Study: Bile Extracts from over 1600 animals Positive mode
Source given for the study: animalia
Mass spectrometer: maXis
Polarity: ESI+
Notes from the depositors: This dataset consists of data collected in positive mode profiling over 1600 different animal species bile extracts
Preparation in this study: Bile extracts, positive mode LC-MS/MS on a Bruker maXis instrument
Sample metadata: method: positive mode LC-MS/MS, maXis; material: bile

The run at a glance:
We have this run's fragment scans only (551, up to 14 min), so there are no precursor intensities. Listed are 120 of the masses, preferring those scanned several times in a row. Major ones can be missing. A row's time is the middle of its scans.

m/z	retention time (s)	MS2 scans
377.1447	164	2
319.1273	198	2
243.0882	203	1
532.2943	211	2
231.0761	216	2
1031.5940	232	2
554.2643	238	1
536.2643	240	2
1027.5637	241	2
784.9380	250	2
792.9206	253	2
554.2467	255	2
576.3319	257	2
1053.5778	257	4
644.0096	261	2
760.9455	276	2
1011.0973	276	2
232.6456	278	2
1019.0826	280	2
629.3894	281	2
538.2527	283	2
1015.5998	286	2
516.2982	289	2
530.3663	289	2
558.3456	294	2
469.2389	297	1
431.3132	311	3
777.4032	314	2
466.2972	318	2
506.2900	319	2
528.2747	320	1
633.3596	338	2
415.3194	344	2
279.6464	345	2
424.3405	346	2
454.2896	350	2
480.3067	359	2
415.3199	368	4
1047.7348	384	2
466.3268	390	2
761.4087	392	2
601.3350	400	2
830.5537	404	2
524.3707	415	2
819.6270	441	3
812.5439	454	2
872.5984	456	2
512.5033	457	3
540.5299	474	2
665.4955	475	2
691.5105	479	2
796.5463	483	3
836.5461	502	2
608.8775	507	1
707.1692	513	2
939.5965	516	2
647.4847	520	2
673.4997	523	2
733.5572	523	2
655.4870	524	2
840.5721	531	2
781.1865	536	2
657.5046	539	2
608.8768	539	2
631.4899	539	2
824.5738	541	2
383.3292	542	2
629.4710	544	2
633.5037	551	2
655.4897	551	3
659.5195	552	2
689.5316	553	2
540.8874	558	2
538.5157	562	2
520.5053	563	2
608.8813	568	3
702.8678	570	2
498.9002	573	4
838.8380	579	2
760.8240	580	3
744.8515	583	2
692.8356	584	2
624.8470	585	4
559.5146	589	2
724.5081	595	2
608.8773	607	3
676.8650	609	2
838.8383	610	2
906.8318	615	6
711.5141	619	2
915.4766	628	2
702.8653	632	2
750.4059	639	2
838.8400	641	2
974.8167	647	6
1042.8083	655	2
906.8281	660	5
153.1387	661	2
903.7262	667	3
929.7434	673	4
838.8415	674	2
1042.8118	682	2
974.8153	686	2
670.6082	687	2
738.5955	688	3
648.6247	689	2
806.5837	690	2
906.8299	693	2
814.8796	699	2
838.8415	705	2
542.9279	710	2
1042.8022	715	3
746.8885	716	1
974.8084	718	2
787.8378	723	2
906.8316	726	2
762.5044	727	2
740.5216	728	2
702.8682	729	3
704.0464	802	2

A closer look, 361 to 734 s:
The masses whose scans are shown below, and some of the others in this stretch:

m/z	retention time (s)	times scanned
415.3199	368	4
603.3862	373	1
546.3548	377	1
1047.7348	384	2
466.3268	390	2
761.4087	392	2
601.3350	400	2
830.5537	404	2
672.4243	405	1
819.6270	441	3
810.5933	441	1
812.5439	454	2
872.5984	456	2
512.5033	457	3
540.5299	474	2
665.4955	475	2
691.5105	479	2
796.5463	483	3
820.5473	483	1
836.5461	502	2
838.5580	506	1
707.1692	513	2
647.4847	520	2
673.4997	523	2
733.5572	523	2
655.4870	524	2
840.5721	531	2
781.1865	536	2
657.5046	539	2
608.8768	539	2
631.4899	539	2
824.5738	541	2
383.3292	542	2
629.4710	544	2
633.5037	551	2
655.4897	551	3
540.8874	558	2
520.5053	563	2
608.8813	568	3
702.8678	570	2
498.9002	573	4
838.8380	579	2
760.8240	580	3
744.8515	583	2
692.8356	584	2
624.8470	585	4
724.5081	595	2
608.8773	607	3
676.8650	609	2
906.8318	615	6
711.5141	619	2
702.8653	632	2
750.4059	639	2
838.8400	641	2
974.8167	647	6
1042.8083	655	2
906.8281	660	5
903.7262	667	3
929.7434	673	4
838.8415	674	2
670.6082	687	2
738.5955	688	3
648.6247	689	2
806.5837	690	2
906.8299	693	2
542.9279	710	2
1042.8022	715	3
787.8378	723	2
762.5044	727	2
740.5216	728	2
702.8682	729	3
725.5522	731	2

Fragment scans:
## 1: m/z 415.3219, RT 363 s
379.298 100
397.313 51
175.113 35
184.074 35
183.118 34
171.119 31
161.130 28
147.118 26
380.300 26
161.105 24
Mass differences fit H2O to 397.313, 2 H2O to 379.298.

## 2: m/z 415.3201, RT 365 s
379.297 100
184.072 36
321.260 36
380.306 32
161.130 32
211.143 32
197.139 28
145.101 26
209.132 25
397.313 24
Mass differences fit H2O to 397.313, 2 H2O to 379.297.

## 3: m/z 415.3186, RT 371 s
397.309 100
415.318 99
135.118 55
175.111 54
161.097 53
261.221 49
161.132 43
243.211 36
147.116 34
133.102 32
Level 3: related to the [M+H]+ ion of 7-Oxocholesterol, CC(C)CCCC(C)C1CCC2C3C(=O)C=C4CC(O)CCC4(C)C3CCC12C, with +O -H2 (+13.9793 Da). (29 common, 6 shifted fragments) Likely C27H42O3, observed as [M+H]+. The scaffold is a hypothesis.
Annotated peaks: m/z 133.102 C10H13+ | m/z 135.118 C10H15+ | m/z 147.116 C11H15+ | m/z 161.097 C11H13O+ | m/z 175.111 C12H15O+ | m/z 261.221 C18H29O+ | m/z 397.309 C27H41O2+ | m/z 415.318 C27H43O3+ (precursor)

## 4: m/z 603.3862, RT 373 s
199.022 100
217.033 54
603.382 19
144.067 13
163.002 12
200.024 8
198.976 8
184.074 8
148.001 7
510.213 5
C33H56NaO8+; most likely C33H56O8 as [M+Na]+. No structure assigned. Confidence 0.94. Class: Steroids and steroid derivatives.

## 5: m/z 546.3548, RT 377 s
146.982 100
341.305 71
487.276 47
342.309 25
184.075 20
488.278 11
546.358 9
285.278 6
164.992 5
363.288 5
Likely the lipid LPC 18:0 (C26H54NO7P, [M+Na]+). Confidence 0.76.
Annotated peaks: m/z 146.982 C2H5NaO4P+ | m/z 164.992 C2H7NaO5P+ | m/z 285.278 C18H37O2+ | m/z 341.305 C21H41O3+ | m/z 487.276 C23H45NaO7P+ | m/z 546.358 C26H54NNaO7P+ (precursor)

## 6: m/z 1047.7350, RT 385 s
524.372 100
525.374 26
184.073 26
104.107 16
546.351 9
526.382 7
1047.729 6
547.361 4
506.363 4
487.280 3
Ion formula C52H109N2O14P2+; adduct and structure open. Much of the strong signal is not assigned to this ion.

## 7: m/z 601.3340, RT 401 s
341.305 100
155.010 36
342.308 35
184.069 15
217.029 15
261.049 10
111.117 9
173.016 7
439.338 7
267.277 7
Likely the lipid LPI 18:0 (C27H53O12P, [M+H]+). Confidence 0.71.
Annotated peaks: m/z 111.117 C8H15+ | m/z 155.010 C3H8O5P+ | m/z 261.049 C10H14O6P+ | m/z 341.305 C21H41O3+ | m/z 439.338 C26H47O5+

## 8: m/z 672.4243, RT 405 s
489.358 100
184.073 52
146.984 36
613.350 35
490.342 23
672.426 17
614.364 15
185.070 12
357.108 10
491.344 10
Likely the lipid PC 25:1;O (C33H64NO9P, [M+Na]+). This scan alone may not settle the call. Confidence 0.83.
Annotated peaks: m/z 146.984 C4H4O4P+ | m/z 613.350 C30H55NaO9P+ | m/z 672.426 C33H64NNaO9P+ (precursor)

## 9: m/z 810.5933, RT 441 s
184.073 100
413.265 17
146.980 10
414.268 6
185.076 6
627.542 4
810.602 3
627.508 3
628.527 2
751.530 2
Lipid PC 38:4 (C46H84NO8P, [M+H]+); chains and positions are not fixed. Confidence 0.93.
Annotated peaks: m/z 184.073 C5H15NO4P+ | m/z 810.602 C46H85NO8P+ (precursor)

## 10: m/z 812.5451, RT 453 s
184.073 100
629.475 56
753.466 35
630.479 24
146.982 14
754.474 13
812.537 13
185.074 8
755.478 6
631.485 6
Best ion formula, uncertain: C42H80NNaO10P+. Confidence 0.62. Class: Glycerophospholipids.
Annotated peaks: m/z 146.982 C2H5NaO4P+ | m/z 753.466 C39H71NaO10P+ | m/z 812.537 C42H80NNaO10P+ (precursor)

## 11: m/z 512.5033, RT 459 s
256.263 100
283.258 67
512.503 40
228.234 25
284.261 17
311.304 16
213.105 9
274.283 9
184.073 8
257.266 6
Ion formula C32H66NO3+; adduct and structure open. This scan alone may not settle the call. Confidence 0.96.
Annotated peaks: m/z 228.234 C14H30NO+ | m/z 256.263 C16H34NO+ | m/z 512.503 C32H66NO3+ (precursor)

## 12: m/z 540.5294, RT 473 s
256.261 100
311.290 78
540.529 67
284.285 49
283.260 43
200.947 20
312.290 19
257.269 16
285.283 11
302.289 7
Best ion formula, uncertain: C34H70NO3+. This scan alone may not settle the call.

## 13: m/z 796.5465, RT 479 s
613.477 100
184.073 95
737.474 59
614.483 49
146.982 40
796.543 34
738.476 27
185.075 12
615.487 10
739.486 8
Best ion formula, uncertain: C42H80NNaO9P+. Confidence 0.64.
Annotated peaks: m/z 146.982 C2H5NaO4P+ | m/z 737.474 C39H71NaO9P+ | m/z 739.486 C39H73NaO9P+ | m/z 796.543 C42H80NNaO9P+ (precursor)

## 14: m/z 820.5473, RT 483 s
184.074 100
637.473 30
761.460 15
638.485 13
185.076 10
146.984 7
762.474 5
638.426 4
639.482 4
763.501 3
Ion formula C44H80NNaO9P+; adduct and structure open. Confidence 0.94. Class: Glycerophospholipids.
Annotated peaks: m/z 146.984 C4H4O4P+ | m/z 762.474 C40H70NNaO9P+

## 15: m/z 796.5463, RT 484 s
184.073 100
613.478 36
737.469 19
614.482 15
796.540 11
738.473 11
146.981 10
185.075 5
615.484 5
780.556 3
Best ion formula, uncertain: C42H80NNaO9P+. Confidence 0.64.
Annotated peaks: m/z 146.981 C2H5NaO4P+ | m/z 737.469 C39H71NaO9P+ | m/z 738.473 C38H70NNaO9P+ | m/z 796.540 C42H80NNaO9P+ (precursor)

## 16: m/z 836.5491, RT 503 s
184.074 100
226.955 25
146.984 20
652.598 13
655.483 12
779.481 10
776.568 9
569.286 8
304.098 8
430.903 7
A weak lead: PC 38:7;O2, C46H78NO10P, [M+H]+. This scan alone may not settle the call. Confidence 0.58.
Annotated peaks: m/z 146.984 C4H4O4P+ | m/z 304.098 C19H14NO3+ | m/z 569.286 C29H46O9P+ | m/z 779.481 C43H72O10P+

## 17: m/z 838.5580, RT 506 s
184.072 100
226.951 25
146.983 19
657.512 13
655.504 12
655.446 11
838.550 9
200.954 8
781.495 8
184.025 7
C46H81NO10P+; most likely C46H80NO10P as [M+H]+. No structure assigned. Confidence 0.76. Class: Glycerophospholipids.
Annotated peaks: m/z 146.983 C4H4O4P+ | m/z 184.025 C7H6NO5+ | m/z 184.072 C5H15NO4P+ | m/z 781.495 C43H74O10P+ | m/z 838.550 C46H81NO10P+ (precursor)

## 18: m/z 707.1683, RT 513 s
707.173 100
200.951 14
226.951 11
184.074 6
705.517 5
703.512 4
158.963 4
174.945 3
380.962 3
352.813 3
Likely siloxane background ion. This scan alone may not settle the call. Confidence 0.93.

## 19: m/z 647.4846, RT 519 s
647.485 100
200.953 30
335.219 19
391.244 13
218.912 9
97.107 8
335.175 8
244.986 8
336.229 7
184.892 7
Best ion formula, uncertain: C37H68NaO7+. This scan alone may not settle the call.

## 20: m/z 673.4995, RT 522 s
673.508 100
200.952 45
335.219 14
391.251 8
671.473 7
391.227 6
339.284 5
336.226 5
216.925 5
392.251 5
Best ion formula, uncertain: C39H70NaO7+. Another ion of the same compound would help confirm this.

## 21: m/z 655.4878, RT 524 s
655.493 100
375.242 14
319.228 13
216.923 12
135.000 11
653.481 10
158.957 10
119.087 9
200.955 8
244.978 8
Best ion formula, uncertain: C39H68NaO6+. This scan alone may not settle the call.

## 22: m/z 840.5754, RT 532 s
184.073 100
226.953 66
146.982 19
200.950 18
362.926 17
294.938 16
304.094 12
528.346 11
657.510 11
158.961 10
A weak lead: PC 38:4;O3, C46H84NO11P, [M+H-H2O]+. Much of the strong signal is not assigned to this ion.

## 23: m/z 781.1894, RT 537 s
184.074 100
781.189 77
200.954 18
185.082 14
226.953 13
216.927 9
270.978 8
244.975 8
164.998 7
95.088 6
Likely siloxane background ion. This scan alone may not settle the call. Confidence 0.93.

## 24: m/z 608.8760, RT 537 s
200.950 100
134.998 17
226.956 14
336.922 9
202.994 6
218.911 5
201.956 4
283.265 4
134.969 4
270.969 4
Likely inorganic or metal-containing ion. Confidence 0.80.

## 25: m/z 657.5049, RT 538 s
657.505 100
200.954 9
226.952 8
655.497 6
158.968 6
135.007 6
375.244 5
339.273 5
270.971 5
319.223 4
Best ion formula, uncertain: C39H70NaO6+. This scan alone may not settle the call.

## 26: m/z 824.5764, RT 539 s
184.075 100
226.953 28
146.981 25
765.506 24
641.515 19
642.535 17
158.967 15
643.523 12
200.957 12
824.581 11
C46H83NO9P+; most likely C46H82NO9P as [M+H]+. No structure assigned. Confidence 0.76.
Annotated peaks: m/z 158.967 CH4O7P+ | m/z 765.506 C43H74O9P+ | m/z 824.581 C46H83NO9P+ (precursor)

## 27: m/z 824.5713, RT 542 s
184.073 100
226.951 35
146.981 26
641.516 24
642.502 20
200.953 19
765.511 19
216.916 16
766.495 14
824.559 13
Likely the lipid PC 38:5;O (C46H82NO9P, [M+H]+). This scan alone may not settle the call. Confidence 0.82.
Annotated peaks: m/z 765.511 C43H74O9P+ | m/z 766.495 C42H73NO9P+

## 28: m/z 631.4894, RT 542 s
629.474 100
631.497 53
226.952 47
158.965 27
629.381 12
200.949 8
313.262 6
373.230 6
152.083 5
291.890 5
Ion formula C37H68NaO6+; adduct and structure open. This scan alone may not settle the call.

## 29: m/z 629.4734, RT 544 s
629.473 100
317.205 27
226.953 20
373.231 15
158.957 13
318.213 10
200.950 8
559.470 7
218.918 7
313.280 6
Best ion formula, uncertain: C37H66NaO6+.

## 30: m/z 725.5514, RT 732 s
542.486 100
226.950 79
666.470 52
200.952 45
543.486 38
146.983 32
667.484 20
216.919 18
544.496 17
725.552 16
A weak lead: SM 34:1;O2, C39H79N2O6P, [M+Na]+.

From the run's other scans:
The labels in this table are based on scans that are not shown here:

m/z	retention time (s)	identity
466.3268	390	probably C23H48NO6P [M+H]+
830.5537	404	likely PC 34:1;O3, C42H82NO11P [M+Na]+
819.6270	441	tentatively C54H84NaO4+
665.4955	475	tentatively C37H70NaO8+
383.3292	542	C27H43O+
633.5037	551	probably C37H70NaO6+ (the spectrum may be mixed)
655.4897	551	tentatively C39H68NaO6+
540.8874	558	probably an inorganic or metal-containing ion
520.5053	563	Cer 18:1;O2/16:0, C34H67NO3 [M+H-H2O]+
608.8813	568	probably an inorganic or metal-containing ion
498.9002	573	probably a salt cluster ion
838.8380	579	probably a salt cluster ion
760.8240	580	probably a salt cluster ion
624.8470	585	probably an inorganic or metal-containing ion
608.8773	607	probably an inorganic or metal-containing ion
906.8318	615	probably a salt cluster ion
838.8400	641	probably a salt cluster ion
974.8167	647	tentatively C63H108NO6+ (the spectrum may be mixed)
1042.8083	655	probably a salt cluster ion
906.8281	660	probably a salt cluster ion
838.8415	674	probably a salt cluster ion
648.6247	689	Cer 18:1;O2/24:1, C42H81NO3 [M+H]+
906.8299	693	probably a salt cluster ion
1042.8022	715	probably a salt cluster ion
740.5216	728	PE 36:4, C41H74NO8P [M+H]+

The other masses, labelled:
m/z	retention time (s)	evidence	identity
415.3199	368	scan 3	probably C27H42O3 [M+H]+
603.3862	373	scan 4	probably C33H56O8 [M+Na]+
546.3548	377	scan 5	likely LPC 18:0, C26H54NO7P [M+Na]+
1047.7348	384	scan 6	probably C52H109N2O14P2+ (the spectrum may be mixed)
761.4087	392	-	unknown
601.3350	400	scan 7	likely LPI 18:0, C27H53O12P [M+H]+
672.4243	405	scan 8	likely PC 25:1;O, C33H64NO9P [M+Na]+
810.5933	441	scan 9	PC 38:4, C46H84NO8P [M+H]+
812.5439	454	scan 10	tentatively C42H80NNaO10P+
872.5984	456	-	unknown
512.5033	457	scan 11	probably C32H66NO3+
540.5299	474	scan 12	tentatively C34H70NO3+
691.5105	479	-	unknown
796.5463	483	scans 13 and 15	tentatively C42H80NNaO9P+
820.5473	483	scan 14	C44H80NNaO9P+
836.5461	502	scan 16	tentatively PC 38:7;O2, C46H78NO10P [M+H]+
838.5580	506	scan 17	probably C46H80NO10P [M+H]+
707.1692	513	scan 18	probably a siloxane background ion
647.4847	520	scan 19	tentatively C37H68NaO7+
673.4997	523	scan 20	tentatively C39H70NaO7+
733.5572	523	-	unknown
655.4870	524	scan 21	tentatively C39H68NaO6+
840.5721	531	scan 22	tentatively PC 38:4;O3, C46H84NO11P [M+H-H2O]+ (the spectrum may be mixed)
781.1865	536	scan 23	probably a siloxane background ion
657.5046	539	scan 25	tentatively C39H70NaO6+
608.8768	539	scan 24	probably an inorganic or metal-containing ion
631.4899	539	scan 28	probably C37H68NaO6+
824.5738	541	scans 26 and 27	likely PC 38:5;O, C46H82NO9P [M+H]+
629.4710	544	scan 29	tentatively C37H66NaO6+
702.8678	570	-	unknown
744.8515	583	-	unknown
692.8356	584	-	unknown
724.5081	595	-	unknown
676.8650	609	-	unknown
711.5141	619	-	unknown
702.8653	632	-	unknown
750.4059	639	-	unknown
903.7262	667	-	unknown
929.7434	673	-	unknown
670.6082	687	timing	probably [M+Na]+ of the molecule that gives 648.6247 (Cer 18:1;O2/24:1)
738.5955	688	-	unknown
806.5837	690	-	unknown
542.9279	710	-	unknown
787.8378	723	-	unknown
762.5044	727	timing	probably [M+Na]+ of the molecule that gives 740.5216 (PE 36:4)
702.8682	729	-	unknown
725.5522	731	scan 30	tentatively SM 34:1;O2, C39H79N2O6P [M+Na]+

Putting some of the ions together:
- At 689 s, 2 masses probably come from one molecule, Cer 18:1;O2/24:1 (C42H81NO3): 648.6247 [M+H]+ and 670.6082 [M+Na]+.
- At 728 s, 2 masses probably come from one molecule, PE 36:4 (C41H74NO8P): 740.5216 [M+H]+ and 762.5044 [M+Na]+.